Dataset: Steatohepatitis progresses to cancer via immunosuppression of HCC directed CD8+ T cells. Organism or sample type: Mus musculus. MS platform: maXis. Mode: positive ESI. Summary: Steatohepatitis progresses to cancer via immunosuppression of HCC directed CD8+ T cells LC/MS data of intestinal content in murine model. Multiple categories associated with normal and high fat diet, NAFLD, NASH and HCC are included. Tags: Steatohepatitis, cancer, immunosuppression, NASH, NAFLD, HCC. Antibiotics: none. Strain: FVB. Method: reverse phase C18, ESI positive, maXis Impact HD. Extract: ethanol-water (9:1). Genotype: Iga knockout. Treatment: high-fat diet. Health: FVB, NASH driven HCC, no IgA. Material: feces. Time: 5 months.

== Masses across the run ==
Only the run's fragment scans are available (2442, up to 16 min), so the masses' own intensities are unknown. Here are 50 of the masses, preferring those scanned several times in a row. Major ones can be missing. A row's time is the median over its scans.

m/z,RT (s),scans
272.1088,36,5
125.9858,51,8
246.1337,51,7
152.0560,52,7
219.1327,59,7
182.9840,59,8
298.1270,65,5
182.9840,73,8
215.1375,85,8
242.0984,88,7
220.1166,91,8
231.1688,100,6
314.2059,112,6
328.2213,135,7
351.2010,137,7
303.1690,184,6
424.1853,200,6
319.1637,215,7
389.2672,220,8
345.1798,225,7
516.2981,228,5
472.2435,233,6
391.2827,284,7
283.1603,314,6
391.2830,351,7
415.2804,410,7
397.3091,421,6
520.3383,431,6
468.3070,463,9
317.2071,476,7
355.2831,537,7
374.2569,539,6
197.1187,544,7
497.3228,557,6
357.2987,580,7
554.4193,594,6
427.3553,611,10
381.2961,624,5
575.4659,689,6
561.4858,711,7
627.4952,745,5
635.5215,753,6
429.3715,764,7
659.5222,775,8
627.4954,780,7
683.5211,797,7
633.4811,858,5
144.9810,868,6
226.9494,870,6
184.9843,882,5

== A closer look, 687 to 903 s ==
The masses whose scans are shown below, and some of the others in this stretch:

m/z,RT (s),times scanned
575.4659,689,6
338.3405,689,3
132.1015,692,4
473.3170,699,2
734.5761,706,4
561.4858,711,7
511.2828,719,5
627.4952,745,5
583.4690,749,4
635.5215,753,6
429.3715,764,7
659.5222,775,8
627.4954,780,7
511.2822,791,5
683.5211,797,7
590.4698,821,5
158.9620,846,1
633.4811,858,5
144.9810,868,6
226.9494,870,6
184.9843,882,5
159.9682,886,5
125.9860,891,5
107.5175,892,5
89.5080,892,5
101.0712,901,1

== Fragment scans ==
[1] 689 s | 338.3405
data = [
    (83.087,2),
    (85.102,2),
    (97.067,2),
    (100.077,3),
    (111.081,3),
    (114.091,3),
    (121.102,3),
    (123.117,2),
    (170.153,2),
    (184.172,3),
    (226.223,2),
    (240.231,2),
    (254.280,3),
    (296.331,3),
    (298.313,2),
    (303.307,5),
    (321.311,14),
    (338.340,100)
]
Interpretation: Likely the lipid FA 22:1 amide (C22H43NO, [M+H]+).

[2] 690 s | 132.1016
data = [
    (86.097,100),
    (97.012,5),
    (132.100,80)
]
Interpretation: [M+H]+ of C6H13NO2; a weak lead is Leucine, CC(C)CC(N)C(=O)O or something close to it.
Peaks:
- 86.097 = C5H12N+ (loss of CH2O2)
- 132.100 = precursor

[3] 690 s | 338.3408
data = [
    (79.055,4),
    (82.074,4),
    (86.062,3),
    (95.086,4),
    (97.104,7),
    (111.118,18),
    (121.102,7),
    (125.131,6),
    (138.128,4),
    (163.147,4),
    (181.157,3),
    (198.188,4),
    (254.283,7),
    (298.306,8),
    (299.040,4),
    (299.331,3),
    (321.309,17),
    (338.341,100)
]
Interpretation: Best ion formula, uncertain: C22H44NO+.

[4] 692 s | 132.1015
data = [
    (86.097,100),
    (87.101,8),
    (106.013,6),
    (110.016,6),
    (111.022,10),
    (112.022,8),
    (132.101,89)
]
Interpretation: Ion C6H14NO2+, likely [M+H]+ of C6H13NO2; structure open. Likely class: Carboxylic acids and derivatives. A better scan would help confirm this.
Peaks:
- 86.097 = C5H12N+ (loss of CH2O2)
- 132.101 = precursor
Ranked candidates for C6H13NO2 [M+H]+:
- 41% Leucine, CC(C)CC(N)C(=O)O
- 8% Isoleucine, CCC(C)C(N)C(=O)O
- 51% none of these

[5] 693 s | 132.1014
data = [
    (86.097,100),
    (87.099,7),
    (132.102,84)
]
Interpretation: [M+H]+ of C6H13NO2; a weak lead is Leucine, CC(C)CC(N)C(=O)O or something close to it. Likely class: Carboxylic acids and derivatives. A better scan would help confirm this.
Peaks:
- 86.097 = C5H12N+ (loss of CH2O2)
- 132.102 = precursor

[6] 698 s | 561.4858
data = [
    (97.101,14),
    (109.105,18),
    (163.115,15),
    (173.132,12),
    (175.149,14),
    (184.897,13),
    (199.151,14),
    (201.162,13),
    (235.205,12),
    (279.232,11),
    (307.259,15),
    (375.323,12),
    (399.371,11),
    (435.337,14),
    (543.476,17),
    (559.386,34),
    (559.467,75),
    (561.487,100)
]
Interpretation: Best ion formula, uncertain: C36H65O4+.

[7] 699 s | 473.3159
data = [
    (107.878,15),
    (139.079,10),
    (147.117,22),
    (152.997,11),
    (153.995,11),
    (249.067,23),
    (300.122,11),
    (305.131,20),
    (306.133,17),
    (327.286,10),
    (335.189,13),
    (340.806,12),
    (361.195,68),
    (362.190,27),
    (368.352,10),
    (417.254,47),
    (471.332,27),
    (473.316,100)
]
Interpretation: The ion is C29H46O3P+. A better scan would help confirm this.

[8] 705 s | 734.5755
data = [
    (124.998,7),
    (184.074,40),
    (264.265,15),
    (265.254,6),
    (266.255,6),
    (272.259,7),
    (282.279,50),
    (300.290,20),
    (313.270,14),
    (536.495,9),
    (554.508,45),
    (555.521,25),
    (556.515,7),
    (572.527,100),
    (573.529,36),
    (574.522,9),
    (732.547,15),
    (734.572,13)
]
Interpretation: Mass differences fit C6H10O5 to 572.527, C6H12O6 to 554.508. No confident formula. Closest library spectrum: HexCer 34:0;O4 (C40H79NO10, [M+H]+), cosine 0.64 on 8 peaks; too weak to name it. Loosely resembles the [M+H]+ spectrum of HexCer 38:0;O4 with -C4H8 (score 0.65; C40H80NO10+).

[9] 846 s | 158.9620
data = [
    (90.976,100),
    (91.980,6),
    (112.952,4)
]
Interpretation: Likely salt cluster ion. A better scan would help confirm this.

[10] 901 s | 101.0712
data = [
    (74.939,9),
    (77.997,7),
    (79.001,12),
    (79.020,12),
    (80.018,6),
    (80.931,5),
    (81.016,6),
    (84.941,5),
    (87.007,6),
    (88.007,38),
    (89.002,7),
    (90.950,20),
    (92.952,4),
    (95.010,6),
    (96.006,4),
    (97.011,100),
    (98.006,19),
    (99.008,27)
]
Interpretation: Best ion formula, uncertain: C4H9N2O+. A better scan would help confirm this. Some main peaks are unassigned, so the spectrum may be mixed.

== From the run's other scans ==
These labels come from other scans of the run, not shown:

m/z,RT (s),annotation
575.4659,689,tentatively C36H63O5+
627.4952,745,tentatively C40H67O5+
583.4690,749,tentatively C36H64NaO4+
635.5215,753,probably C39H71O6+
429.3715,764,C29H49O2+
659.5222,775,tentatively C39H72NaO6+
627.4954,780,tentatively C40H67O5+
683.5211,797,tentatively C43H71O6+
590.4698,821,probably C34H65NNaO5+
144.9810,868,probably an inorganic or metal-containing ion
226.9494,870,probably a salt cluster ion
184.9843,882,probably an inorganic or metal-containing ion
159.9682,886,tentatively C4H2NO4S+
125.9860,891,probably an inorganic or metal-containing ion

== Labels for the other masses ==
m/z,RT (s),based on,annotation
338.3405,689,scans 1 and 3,"likely FA 22:1 amide, C22H43NO [M+H]+, usually a lab contaminant"
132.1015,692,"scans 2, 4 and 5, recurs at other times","tentatively Leucine or an isomer, C6H13NO2 [M+H]+ (perhaps background, or a peak's tail)"
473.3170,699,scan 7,probably C29H46O3P+
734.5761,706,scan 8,not assigned
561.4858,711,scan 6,tentatively C36H65O4+
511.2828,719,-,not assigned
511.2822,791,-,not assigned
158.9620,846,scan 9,probably a salt cluster ion
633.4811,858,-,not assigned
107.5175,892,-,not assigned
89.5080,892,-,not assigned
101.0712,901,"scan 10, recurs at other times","tentatively C4H9N2O+ (the spectrum may be mixed) (perhaps background, or a peak's tail)"